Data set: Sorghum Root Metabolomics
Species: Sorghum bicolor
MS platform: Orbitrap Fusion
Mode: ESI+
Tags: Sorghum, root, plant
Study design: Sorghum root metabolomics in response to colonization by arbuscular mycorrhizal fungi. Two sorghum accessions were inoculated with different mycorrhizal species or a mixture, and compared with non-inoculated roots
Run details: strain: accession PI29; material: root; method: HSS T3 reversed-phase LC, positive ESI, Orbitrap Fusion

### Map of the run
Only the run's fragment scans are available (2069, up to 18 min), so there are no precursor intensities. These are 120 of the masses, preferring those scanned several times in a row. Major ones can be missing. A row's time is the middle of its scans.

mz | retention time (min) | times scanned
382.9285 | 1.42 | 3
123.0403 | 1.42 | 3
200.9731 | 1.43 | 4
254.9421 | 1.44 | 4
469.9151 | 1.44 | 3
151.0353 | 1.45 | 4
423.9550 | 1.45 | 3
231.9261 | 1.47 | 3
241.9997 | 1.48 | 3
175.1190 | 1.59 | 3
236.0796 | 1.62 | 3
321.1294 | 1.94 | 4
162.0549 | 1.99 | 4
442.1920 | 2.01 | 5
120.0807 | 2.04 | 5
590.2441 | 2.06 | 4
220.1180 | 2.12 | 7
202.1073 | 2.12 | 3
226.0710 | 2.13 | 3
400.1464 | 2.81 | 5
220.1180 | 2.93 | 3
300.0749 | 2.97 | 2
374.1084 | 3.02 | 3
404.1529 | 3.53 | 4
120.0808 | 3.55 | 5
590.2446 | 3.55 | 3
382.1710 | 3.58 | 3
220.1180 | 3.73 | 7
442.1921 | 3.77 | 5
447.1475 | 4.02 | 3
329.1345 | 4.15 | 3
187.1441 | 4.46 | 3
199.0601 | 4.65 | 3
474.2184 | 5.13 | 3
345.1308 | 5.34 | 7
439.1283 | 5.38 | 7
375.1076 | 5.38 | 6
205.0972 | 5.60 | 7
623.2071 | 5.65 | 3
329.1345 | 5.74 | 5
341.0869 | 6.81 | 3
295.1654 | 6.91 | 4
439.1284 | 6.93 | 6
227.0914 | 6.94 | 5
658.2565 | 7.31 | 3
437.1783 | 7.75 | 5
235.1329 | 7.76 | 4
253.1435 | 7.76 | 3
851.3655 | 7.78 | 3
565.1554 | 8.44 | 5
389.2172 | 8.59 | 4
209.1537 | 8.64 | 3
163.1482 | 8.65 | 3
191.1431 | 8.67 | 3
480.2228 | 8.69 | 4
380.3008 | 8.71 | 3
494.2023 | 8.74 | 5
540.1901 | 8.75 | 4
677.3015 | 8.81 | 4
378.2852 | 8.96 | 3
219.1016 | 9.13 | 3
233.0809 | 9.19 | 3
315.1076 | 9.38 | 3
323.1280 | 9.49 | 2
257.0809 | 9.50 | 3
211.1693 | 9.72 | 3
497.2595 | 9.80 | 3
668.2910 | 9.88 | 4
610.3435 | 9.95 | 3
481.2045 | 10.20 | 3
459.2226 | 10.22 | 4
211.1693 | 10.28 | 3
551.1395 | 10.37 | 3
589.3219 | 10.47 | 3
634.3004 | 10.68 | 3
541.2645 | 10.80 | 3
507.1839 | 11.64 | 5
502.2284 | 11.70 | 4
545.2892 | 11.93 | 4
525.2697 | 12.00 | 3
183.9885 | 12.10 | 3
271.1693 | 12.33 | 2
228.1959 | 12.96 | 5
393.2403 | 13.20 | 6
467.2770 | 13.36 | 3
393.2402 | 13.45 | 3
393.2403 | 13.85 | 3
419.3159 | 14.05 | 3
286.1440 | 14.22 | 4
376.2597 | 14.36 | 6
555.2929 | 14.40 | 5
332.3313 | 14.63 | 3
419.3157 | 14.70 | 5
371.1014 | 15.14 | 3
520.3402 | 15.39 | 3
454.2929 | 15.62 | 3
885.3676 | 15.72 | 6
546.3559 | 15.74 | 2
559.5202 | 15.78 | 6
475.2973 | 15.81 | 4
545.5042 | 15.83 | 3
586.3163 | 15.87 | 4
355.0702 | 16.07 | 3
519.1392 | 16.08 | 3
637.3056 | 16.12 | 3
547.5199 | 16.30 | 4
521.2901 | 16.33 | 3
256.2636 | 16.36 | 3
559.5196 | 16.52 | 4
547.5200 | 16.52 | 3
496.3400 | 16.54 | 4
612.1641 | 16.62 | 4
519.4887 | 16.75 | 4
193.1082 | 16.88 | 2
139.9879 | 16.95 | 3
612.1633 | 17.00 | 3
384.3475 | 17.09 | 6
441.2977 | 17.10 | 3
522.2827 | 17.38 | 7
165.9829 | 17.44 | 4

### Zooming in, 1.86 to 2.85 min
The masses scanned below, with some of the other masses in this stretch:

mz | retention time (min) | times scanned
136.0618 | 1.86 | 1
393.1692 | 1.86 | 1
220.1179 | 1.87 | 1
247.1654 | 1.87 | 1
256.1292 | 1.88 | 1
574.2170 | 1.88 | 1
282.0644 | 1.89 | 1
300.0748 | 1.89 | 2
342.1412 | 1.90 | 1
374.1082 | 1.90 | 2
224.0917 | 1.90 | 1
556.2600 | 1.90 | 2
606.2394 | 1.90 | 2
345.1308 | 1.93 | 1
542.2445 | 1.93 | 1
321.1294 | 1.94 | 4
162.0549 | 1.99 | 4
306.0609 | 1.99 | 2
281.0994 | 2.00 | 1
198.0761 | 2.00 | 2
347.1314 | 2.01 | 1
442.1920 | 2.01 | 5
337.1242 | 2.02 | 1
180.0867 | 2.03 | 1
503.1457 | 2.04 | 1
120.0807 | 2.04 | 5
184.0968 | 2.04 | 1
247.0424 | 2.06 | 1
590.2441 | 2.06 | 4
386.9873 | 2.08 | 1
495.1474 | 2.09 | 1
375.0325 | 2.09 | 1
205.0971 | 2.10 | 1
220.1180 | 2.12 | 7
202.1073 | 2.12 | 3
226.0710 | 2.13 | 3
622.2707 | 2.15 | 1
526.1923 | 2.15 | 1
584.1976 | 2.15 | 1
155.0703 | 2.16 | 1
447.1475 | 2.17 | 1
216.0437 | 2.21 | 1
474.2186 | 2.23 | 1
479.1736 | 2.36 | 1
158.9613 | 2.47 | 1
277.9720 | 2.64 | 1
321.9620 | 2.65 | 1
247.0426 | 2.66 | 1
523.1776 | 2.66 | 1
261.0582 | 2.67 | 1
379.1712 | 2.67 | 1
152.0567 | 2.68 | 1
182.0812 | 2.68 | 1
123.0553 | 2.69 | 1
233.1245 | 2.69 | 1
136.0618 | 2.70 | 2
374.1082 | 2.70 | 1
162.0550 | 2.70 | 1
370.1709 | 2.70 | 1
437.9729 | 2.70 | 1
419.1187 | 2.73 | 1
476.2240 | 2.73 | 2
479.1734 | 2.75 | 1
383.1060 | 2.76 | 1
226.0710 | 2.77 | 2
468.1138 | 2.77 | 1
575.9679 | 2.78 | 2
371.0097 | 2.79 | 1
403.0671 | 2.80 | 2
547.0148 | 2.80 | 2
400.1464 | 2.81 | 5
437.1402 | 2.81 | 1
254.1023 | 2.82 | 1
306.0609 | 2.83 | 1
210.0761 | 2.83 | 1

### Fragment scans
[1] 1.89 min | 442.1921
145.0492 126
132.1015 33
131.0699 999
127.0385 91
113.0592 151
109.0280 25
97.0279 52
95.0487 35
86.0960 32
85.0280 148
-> C17H32NO12+; most likely C17H28O12 as [M+NH4]+. No structure assigned. Estimated probability 0.99.
Fragment ions:
85.0280 C4H5O2+
97.0279 C5H5O2+
113.0592 C6H9O2+
127.0385 C6H7O3+
131.0699 C6H11O3+
145.0492 C6H9O4+

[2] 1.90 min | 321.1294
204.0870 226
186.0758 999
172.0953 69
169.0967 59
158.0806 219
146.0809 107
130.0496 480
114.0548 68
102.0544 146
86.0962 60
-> C12H21N2O8+; most likely C12H20N2O8 as [M+H]+. No structure assigned. Estimated probability 0.98. Likely class: Carboxylic acids and derivatives.
Candidates for C12H20N2O8 [M+H]+, with the chance of each:
3-epi-3-hydroxy-2'-deoxymugineic acid, O=C(O)C(O)CCNC(CCN1CC(O)C1C(=O)O)C(=O)O: 15%
none of these: 85%
Fragment ions:
86.0962 C5H12N+
102.0544 C4H8NO2+
114.0548 C5H8NO2+
130.0496 C5H8NO3+
146.0809 C6H12NO3+
158.0806 C7H12NO3+
169.0967 C8H13N2O2+
186.0758 C8H12NO4+
204.0870 C8H14NO5+

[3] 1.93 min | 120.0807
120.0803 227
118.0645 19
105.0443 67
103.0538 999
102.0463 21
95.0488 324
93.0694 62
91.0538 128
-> The ion is C8H10N+. Estimated probability 1.00.
Fragment ions:
91.0538 C7H7+ (loss of CH3N)
93.0694 C7H9+ (loss of HCN)
103.0538 C8H7+ (loss of NH3)
120.0803 C8H10N+ (precursor)

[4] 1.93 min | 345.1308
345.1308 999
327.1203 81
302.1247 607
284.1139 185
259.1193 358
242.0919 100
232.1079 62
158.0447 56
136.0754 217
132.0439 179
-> Probably not a sample metabolite as such: calcium adduct ion, CaC11H26N2O6Na+. Estimated probability 0.56.

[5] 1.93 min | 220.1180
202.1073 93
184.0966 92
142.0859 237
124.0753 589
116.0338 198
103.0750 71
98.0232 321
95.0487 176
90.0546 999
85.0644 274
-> C9H18NO5+; most likely C9H17NO5 as [M+H]+. No structure assigned. Estimated probability 0.96.
Candidates for C9H17NO5 [M+H]+, with the chance of each:
pantothenic acid, CC(C)(CO)C(O)C(=O)NCCC(=O)O: 42%
none of these: 58%
Fragment ions:
85.0644 C5H9O+
90.0546 C3H8NO2+
95.0487 C6H7O+
98.0232 C4H4NO2+
103.0750 C5H11O2+
116.0338 C4H6NO3+
124.0753 C7H10NO+
142.0859 C7H12NO2+ (loss of C2H6O3)
184.0966 C9H14NO3+ (loss of 2 H2O)
202.1073 C9H16NO4+ (loss of H2O)

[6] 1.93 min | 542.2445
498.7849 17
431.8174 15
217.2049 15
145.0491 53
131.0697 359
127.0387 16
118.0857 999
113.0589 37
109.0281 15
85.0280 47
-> Ion formula probably C22H40NO14+. Estimated probability 0.53.
Fragment ions:
85.0280 C4H5O2+
118.0857 C5H12NO2+
131.0697 C6H11O3+
145.0491 C6H9O4+

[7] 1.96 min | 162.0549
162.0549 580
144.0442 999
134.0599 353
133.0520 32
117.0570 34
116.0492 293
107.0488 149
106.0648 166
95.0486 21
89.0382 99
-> The ion is C9H8NO2+. Estimated probability 1.00. Likely class: Quinolines and derivatives.
Fragment ions:
89.0382 C7H5+ (loss of C2H3NO2)
106.0648 C7H8N+ (loss of C2O2)
107.0488 C7H7O+ (loss of C2HNO)
116.0492 C8H6N+ (loss of CH2O2)
134.0599 C8H8NO+ (loss of CO)
144.0442 C9H6NO+ (loss of H2O)
162.0549 C9H8NO2+ (precursor)

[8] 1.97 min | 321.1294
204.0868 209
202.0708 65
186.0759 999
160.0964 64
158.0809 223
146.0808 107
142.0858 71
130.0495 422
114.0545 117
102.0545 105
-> C12H21N2O8+; most likely C12H20N2O8 as [M+H]+. No structure assigned. Estimated probability 0.98. Likely class: Carboxylic acids and derivatives.
Candidates for C12H20N2O8 [M+H]+, with the chance of each:
3-epi-3-hydroxy-2'-deoxymugineic acid, O=C(O)C(O)CCNC(CCN1CC(O)C1C(=O)O)C(=O)O: 15%
none of these: 85%
Fragment ions:
102.0545 C4H8NO2+
114.0545 C5H8NO2+
130.0495 C5H8NO3+
142.0858 C7H12NO2+
146.0808 C6H12NO3+
158.0809 C7H12NO3+
160.0964 C7H14NO3+
186.0759 C8H12NO4+
202.0708 C8H12NO5+
204.0868 C8H14NO5+

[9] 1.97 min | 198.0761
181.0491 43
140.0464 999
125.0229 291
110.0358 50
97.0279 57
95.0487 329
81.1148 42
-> The ion is C9H12NO4+. Estimated probability 1.00. Likely class: Phenols. May be an in-source fragment.
Fragment ions:
95.0487 C6H7O+
97.0279 C5H5O2+
125.0229 C6H5O3+ (loss of C3H7NO)
140.0464 C7H8O3+•
181.0491 C9H9O4+ (loss of NH3)

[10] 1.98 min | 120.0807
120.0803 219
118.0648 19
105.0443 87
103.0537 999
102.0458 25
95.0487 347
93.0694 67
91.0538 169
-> The ion is C8H10N+. Estimated probability 1.00.
Fragment ions:
91.0538 C7H7+ (loss of CH3N)
93.0694 C7H9+ (loss of HCN)
103.0537 C8H7+ (loss of NH3)
120.0803 C8H10N+ (precursor)

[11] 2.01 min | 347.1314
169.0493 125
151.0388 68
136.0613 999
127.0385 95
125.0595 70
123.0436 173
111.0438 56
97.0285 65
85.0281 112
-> Low-mass fragments fit 169.0493 C8H9O4+, 136.0613 C5H6N5+, 127.0385 C6H7O3+, 125.0595 C7H9O2+, 123.0436 C7H7O2+, 111.0438 C6H7O2+, 97.0285 C5H5O2+, 85.0281 C4H5O2+. No confident formula. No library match.

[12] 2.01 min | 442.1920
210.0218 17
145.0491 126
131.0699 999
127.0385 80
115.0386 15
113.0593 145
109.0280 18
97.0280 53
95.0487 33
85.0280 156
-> C17H32NO12+; most likely C17H28O12 as [M+NH4]+. No structure assigned. Estimated probability 0.99.
Fragment ions:
85.0280 C4H5O2+
97.0280 C5H5O2+
113.0593 C6H9O2+
127.0385 C6H7O3+
131.0699 C6H11O3+
145.0491 C6H9O4+

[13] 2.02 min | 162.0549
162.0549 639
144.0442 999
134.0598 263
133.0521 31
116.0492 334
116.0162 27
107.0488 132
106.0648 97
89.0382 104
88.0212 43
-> C9H8NO2+; most likely C9H7NO2 as [M+H]+. No structure assigned. Estimated probability 0.95.
Candidates for C9H7NO2 [M+H]+, with the chance of each:
2,4-Quinolinediol, Oc1cc(O)c2ccccc2n1: 10%
2,8-Quinolinediol, O=c1ccc2cccc(O)c2[nH]1: 6%
quinoline-2,6-diol, Oc1ccc2nc(O)ccc2c1: 4%
7-hydroxy-1H-quinolin-2-one, O=c1ccc2ccc(O)cc2[nH]1: 4%
none of these: 76%
Fragment ions:
89.0382 C7H5+ (loss of C2H3NO2)
106.0648 C7H8N+ (loss of C2O2)
107.0488 C7H7O+ (loss of C2HNO)
116.0492 C8H6N+ (loss of CH2O2)
134.0598 C8H8NO+ (loss of CO)
144.0442 C9H6NO+ (loss of H2O)
162.0549 C9H8NO2+ (precursor)

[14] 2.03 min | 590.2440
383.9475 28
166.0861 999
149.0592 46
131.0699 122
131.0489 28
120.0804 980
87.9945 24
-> The ion is C26H40NO14+. Estimated probability 0.99. Likely class: Carboxylic acids and derivatives.
Fragment ions:
120.0804 C8H10N+
131.0699 C6H11O3+
149.0592 C9H9O2+
166.0861 C9H12NO2+

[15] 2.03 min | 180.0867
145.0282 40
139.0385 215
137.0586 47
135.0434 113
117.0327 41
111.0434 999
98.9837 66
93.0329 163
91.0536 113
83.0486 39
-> Ion formula probably C6H14NO5+.

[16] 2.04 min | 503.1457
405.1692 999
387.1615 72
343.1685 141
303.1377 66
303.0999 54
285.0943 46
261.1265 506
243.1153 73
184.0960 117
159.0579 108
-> C17H32N2O11PS+; most likely C17H31N2O11PS as [M+H]+. No structure assigned.

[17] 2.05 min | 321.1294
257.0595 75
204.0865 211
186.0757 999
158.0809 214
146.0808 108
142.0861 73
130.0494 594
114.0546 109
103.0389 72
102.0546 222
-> C12H21N2O8+; most likely C12H20N2O8 as [M+H]+. No structure assigned. Estimated probability 0.97. Likely class: Carboxylic acids and derivatives.
Candidates for C12H20N2O8 [M+H]+, with the chance of each:
3-epi-3-hydroxy-2'-deoxymugineic acid, O=C(O)C(O)CCNC(CCN1CC(O)C1C(=O)O)C(=O)O: 14%
none of these: 86%
Fragment ions:
102.0546 C4H8NO2+
103.0389 C4H7O3+
114.0546 C5H8NO2+
130.0494 C5H8NO3+
142.0861 C7H12NO2+
146.0808 C6H12NO3+
158.0809 C7H12NO3+
186.0757 C8H12NO4+
204.0865 C8H14NO5+

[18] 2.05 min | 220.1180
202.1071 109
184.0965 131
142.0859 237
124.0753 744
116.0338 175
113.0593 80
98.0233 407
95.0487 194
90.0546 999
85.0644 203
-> Neutral formula C9H17NO5 ([M+H]+); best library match pantothenic acid, SMILES CC(C)(CO)C(O)C(=O)NCCC(=O)O. (Organic oxygen compounds > Organooxygen compounds).
Fragment ions:
85.0644 C5H9O+
90.0546 C3H8NO2+
95.0487 C6H7O+
98.0233 C4H4NO2+
116.0338 C4H6NO3+
124.0753 C7H10NO+
142.0859 C7H12NO2+ (loss of C2H6O3)
184.0965 C9H14NO3+ (loss of 2 H2O)
202.1071 C9H16NO4+ (loss of H2O)

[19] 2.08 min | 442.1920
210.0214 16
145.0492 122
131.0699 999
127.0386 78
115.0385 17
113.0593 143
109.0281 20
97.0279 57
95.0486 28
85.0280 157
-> C17H32NO12+; most likely C17H28O12 as [M+NH4]+. No structure assigned. Estimated probability 0.99.
Fragment ions:
85.0280 C4H5O2+
97.0279 C5H5O2+
113.0593 C6H9O2+
127.0386 C6H7O3+
131.0699 C6H11O3+
145.0492 C6H9O4+

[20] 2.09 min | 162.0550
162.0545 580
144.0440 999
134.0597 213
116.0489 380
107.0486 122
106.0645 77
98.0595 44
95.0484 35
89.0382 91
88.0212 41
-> The ion is C9H8NO2+. Estimated probability 1.00.
Fragment ions:
89.0382 C7H5+ (loss of C2H3NO2)
106.0645 C7H8N+ (loss of C2O2)
107.0486 C7H7O+ (loss of C2HNO)
116.0489 C8H6N+ (loss of CH2O2)
134.0597 C8H8NO+ (loss of CO)
144.0440 C9H6NO+ (loss of H2O)
162.0545 C9H8NO2+ (precursor)

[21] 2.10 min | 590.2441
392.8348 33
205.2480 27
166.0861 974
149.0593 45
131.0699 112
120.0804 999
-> C26H40NO14+; most likely C26H39NO14 as [M+H]+. No structure assigned. Estimated probability 0.96. Likely class: Carboxylic acids and derivatives.
Fragment ions:
120.0804 C8H10N+
131.0699 C6H11O3+
149.0593 C9H9O2+
166.0861 C9H12NO2+

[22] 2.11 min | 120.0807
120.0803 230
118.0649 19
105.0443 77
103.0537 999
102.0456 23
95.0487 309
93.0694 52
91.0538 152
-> The ion is C8H10N+. Estimated probability 1.00.
Fragment ions:
91.0538 C7H7+ (loss of CH3N)
93.0694 C7H9+ (loss of HCN)
103.0537 C8H7+ (loss of NH3)
120.0803 C8H10N+ (precursor)

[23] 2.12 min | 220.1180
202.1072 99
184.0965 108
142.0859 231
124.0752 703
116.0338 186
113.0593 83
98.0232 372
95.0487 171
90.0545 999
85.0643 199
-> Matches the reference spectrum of pantothenic acid. Formula C9H17NO5, ion [M+H]+, structure CC(C)(CO)C(O)C(=O)NCCC(=O)O. Isomers are not excluded. Compound class: Organooxygen compounds.
Fragment ions:
85.0643 C5H9O+
90.0545 C3H8NO2+
95.0487 C6H7O+
98.0232 C4H4NO2+
116.0338 C4H6NO3+
124.0752 C7H10NO+
142.0859 C7H12NO2+ (loss of C2H6O3)
184.0965 C9H14NO3+ (loss of 2 H2O)
202.1072 C9H16NO4+ (loss of H2O)

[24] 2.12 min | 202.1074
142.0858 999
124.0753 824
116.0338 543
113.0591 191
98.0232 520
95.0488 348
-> Comes out with scan 18, and the two masses fit one molecule, C9H17NO5, as [M+H]+ there and [M+H-H2O]+ here. So this ion is probably C9H16NO4+.
Fragment ions:
95.0488 C6H7O+
98.0232 C4H4NO2+
113.0591 C6H9O2+ (loss of C3H7NO2)
116.0338 C4H6NO3+ (loss of C5H10O)
124.0753 C7H10NO+ (loss of C2H6O3)
142.0858 C7H12NO2+ (loss of C2H4O2)

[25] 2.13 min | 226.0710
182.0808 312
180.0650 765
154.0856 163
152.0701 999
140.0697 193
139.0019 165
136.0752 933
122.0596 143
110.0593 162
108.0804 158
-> C10H12NO5+; most likely C10H11NO5 as [M+H]+. No structure assigned. Estimated probability 0.90.
Fragment ions:
108.0804 C7H10N+
110.0593 C6H8NO+
122.0596 C7H8NO+
136.0752 C8H10NO+ (loss of C2H2O4)
140.0697 C7H10NO2+ (loss of C3H2O3)
152.0701 C8H10NO2+ (loss of C2H2O3)
154.0856 C8H12NO2+ (loss of C2O3)
180.0650 C9H10NO3+ (loss of CH2O2)
182.0808 C9H12NO3+ (loss of CO2)

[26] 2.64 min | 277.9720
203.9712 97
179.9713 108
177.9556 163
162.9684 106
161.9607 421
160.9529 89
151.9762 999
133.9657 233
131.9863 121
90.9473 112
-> Reads as inorganic or metal-containing ion. Estimated probability 0.80.

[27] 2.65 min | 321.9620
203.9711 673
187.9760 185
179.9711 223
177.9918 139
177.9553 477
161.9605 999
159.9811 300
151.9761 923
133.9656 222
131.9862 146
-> Reads as inorganic or metal-containing ion. Estimated probability 0.80.

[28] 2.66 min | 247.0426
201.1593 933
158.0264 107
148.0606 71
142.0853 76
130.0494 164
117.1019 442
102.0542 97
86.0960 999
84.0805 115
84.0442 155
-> Low-mass fragments fit 84.0442 C4H6NO+. No confident formula. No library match.

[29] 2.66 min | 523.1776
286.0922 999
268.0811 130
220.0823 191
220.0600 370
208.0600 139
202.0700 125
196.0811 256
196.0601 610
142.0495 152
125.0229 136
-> Ion formula probably C20H31N2O14+. Estimated probability 0.55.
Fragment ions:
125.0229 C6H5O3+
142.0495 C6H8NO3+
196.0601 C9H10NO4+
196.0811 C6H14NO6+
202.0700 C8H12NO5+
208.0600 C10H10NO4+
220.0600 C11H10NO4+
268.0811 C12H14NO6+
286.0922 C12H16NO7+

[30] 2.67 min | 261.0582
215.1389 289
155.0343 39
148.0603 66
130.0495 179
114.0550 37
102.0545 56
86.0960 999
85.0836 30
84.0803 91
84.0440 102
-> Low-mass fragments fit 130.0495 C5H8NO3+, 102.0545 C4H8NO2+, 84.0440 C4H6NO+. No confident formula. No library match.

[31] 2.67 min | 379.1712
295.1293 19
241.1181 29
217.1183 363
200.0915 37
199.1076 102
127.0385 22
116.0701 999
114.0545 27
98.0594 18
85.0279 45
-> C15H27N2O9+; most likely C15H26N2O9 as [M+H]+. No structure assigned. Estimated probability 0.71.
Fragment ions:
85.0279 C4H5O2+
116.0701 C5H10NO2+
199.1076 C9H15N2O3+
217.1183 C9H17N2O4+

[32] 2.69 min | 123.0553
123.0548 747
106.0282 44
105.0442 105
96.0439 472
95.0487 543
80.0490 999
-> Likely Nicotinamide, NC(=O)c1cccnc1 (C6H6N2O, [M+H]+). Estimated probability 0.80. Likely class: Pyridines and derivatives.
Candidates for C6H6N2O [M+H]+, with the chance of each:
Nicotinamide, NC(=O)c1cccnc1: 80%
Isonicotinamide, NC(=O)c1ccncc1: 5%
N-(azepin-2-ylidene)hydroxylamine, ON=c1cccccn1: 4%
none of these: 11%
Fragment ions:
80.0490 C5H6N+ (loss of HNCO)
96.0439 C5H6NO+ (loss of HCN)
105.0442 C6H5N2+ (loss of H2O)
106.0282 C6H4NO+ (loss of NH3)
123.0548 C6H7N2O+ (precursor)

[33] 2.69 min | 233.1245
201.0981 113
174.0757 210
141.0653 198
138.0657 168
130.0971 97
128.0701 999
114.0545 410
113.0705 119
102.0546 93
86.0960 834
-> C8H17N4O4+; most likely C8H16N4O4 as [M+H]+. No structure assigned. Estimated probability 0.87. Likely class: Carboxylic acids and derivatives.
Fragment ions:
86.0960 C5H12N+
102.0546 C4H8NO2+
113.0705 C5H9N2O+
114.0545 C5H8NO2+
128.0701 C6H10NO2+
130.0971 C5H12N3O+
138.0657 C6H8N3O+
141.0653 C6H9N2O2+ (loss of C2H8N2O2)
174.0757 C7H12NO4+ (loss of CH5N3)
201.0981 C7H13N4O3+ (loss of CH4O)

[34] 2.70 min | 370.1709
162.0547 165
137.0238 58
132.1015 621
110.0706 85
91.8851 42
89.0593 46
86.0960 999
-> Low-mass fragments fit 132.1015 C6H14NO2+, 110.0706 C5H8N3+, 86.0960 C5H12N+. No confident formula. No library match.

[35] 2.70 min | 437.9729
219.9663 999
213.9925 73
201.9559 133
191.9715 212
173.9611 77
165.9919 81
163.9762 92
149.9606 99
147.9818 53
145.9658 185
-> Reads as inorganic or metal-containing ion. Estimated probability 0.80.

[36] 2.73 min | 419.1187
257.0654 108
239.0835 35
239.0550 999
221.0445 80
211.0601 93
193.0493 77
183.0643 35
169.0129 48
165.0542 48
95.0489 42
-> C17H23O12+; most likely C17H22O12 as [M+H]+. No structure assigned. Estimated probability 0.90.
Candidates for C17H22O12 [M+H]+, with the chance of each:
COC(=O)C1=COC(OC2OC(CO)C(O)C(O)C2O)C2C(C)=C(O)C(=O)C12O: 11%
none of these: 89%
Fragment ions:
95.0489 C6H7O+
165.0542 C9H9O3+
169.0129 C7H5O5+
193.0493 C10H9O4+
211.0601 C10H11O5+
221.0445 C11H9O5+
239.0550 C11H11O6+
257.0654 C11H13O7+

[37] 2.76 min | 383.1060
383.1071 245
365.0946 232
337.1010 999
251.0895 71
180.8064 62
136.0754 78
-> Losses from the precursor: H2O to 365.0946. Low-mass fragments fit 136.0754 C8H10NO+. Tentative formulas, best first: C19H17FN4O2P+ 0.18. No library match.

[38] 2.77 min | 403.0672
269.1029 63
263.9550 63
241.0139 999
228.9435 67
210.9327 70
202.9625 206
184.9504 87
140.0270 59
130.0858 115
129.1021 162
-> Losses from the precursor: C6H10O5 to 241.0139. Low-mass fragments fit 130.0858 C6H12NO2+, 129.1021 C6H13N2O+. No confident formula. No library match.

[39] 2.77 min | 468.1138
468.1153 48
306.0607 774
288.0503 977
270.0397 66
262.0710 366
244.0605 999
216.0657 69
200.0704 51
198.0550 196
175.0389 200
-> Ion formula probably C20H22NO12+. Estimated probability 0.60.
Fragment ions:
175.0389 C10H7O3+
198.0550 C12H8NO2+
200.0704 C12H10NO2+
216.0657 C12H10NO3+
244.0605 C13H10NO4+
262.0710 C13H12NO5+
270.0397 C14H8NO5+
288.0503 C14H10NO6+
306.0607 C14H12NO7+
468.1153 C20H22NO12+ (precursor)

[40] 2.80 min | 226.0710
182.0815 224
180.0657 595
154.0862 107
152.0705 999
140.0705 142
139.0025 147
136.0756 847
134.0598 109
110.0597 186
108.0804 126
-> C10H12NO5+; most likely C10H11NO5 as [M+H]+. No structure assigned. Estimated probability 0.90.
Fragment ions:
108.0804 C7H10N+
110.0597 C6H8NO+
134.0598 C8H8NO+ (loss of C2H4O4)
136.0756 C8H10NO+ (loss of C2H2O4)
140.0705 C7H10NO2+ (loss of C3H2O3)
152.0705 C8H10NO2+ (loss of C2H2O3)
154.0862 C8H12NO2+ (loss of C2O3)
180.0657 C9H10NO3+ (loss of CH2O2)
182.0815 C9H12NO3+ (loss of CO2)

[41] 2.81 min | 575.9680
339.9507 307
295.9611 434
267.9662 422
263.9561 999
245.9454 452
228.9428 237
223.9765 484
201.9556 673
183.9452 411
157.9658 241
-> Reads as inorganic or metal-containing ion. Estimated probability 0.80.

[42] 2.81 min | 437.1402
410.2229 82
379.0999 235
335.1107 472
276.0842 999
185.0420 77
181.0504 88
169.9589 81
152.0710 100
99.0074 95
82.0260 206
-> C16H25N2O12+; most likely C16H24N2O12 as [M+H]+. No structure assigned. Estimated probability 0.92. Likely class: Carboxylic acids and derivatives. This scan alone may not settle the call.
Candidates for C16H24N2O12 [M+H]+, with the chance of each:
Rhizoferrin, O=C(O)CC(O)(CC(=O)NCCCCNC(=O)CC(O)(CC(=O)O)C(=O)O)C(=O)O: 47%
O=C(CC(O)C(C(=O)O)C(=O)O)NCCCCNC(=O)CC(O)C(C(=O)O)C(=O)O: 9%
none of these: 44%
Fragment ions:
99.0074 C4H3O3+
152.0710 C8H10NO2+
276.0842 C11H16O8+•

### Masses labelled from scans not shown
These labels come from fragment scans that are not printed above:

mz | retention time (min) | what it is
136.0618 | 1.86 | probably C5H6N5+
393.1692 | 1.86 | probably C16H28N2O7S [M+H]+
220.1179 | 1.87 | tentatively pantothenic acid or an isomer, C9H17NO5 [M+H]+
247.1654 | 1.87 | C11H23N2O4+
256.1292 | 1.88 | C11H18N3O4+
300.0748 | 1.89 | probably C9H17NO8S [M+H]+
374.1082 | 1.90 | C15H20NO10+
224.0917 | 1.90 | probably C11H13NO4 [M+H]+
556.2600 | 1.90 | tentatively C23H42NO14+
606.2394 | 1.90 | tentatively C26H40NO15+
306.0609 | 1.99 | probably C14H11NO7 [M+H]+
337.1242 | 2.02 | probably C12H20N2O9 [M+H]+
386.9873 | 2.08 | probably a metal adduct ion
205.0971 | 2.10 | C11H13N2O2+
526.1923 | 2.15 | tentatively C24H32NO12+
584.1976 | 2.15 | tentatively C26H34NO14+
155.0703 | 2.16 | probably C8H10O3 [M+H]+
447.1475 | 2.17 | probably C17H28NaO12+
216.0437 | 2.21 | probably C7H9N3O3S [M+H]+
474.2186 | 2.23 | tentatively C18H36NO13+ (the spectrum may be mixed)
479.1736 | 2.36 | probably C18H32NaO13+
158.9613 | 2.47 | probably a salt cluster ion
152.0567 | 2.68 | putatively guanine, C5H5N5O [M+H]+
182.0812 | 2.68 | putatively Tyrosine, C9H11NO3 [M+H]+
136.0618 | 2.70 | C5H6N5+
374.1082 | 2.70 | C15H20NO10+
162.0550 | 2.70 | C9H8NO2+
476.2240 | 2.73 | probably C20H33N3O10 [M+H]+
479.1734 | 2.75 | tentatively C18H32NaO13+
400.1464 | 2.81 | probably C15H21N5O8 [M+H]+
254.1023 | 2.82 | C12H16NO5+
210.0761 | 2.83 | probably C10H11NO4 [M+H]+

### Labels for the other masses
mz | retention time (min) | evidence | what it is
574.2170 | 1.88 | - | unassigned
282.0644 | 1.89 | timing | probably [M+H-H2O]+ of the molecule that gives 300.0748 (C9H17NO8S)
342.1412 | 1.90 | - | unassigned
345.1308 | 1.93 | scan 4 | probably a calcium adduct ion
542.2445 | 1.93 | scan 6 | tentatively C22H40NO14+
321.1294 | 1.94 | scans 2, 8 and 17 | probably C12H20N2O8 [M+H]+
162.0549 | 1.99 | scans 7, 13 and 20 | probably C9H7NO2 [M+H]+
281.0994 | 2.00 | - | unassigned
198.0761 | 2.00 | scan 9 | C9H12NO4+
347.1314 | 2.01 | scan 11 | unassigned
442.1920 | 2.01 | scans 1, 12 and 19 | probably C17H28O12 [M+NH4]+
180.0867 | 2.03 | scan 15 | tentatively C6H14NO5+
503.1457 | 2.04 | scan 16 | probably C17H31N2O11PS [M+H]+
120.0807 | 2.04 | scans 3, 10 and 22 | C8H10N+
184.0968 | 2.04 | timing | probably [M+H-2H2O]+ of the molecule that gives 220.1180 (putatively pantothenic acid)
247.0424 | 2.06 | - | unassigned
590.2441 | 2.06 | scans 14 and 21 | probably C26H39NO14 [M+H]+
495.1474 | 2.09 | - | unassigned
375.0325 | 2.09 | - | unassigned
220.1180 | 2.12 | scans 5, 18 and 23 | putatively pantothenic acid, C9H17NO5 [M+H]+
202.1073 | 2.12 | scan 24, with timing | probably [M+H-H2O]+ of the molecule that gives 220.1180 (putatively pantothenic acid)
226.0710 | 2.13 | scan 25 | probably C10H11NO5 [M+H]+
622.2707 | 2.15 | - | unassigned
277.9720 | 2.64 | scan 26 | probably an inorganic or metal-containing ion
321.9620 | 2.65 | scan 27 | probably an inorganic or metal-containing ion
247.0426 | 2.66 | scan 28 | unassigned
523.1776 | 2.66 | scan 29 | tentatively C20H31N2O14+
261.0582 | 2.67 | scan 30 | unassigned
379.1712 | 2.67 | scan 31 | probably C15H26N2O9 [M+H]+
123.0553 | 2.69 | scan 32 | likely Nicotinamide, C6H6N2O [M+H]+
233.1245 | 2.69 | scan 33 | probably C8H16N4O4 [M+H]+
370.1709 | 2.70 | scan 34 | unassigned
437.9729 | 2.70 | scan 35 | probably an inorganic or metal-containing ion
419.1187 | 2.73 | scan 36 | probably C17H22O12 [M+H]+
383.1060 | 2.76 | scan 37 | unassigned
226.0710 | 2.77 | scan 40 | probably C10H11NO5 [M+H]+
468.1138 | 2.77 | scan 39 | tentatively C20H22NO12+
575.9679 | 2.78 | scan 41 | probably an inorganic or metal-containing ion
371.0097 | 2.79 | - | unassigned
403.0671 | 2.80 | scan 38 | unassigned
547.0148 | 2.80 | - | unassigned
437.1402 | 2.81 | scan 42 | probably C16H24N2O12 [M+H]+
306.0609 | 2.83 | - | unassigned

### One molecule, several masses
- At 1.89 min, 2 masses probably come from one molecule, C9H17NO8S: 300.0748 [M+H]+ and 282.0644 [M+H-H2O]+.
- At 2.12 min, 3 masses probably come from one molecule, putatively pantothenic acid (C9H17NO5): 220.1180 [M+H]+, 202.1073 [M+H-H2O]+ and 184.0968 [M+H-2H2O]+.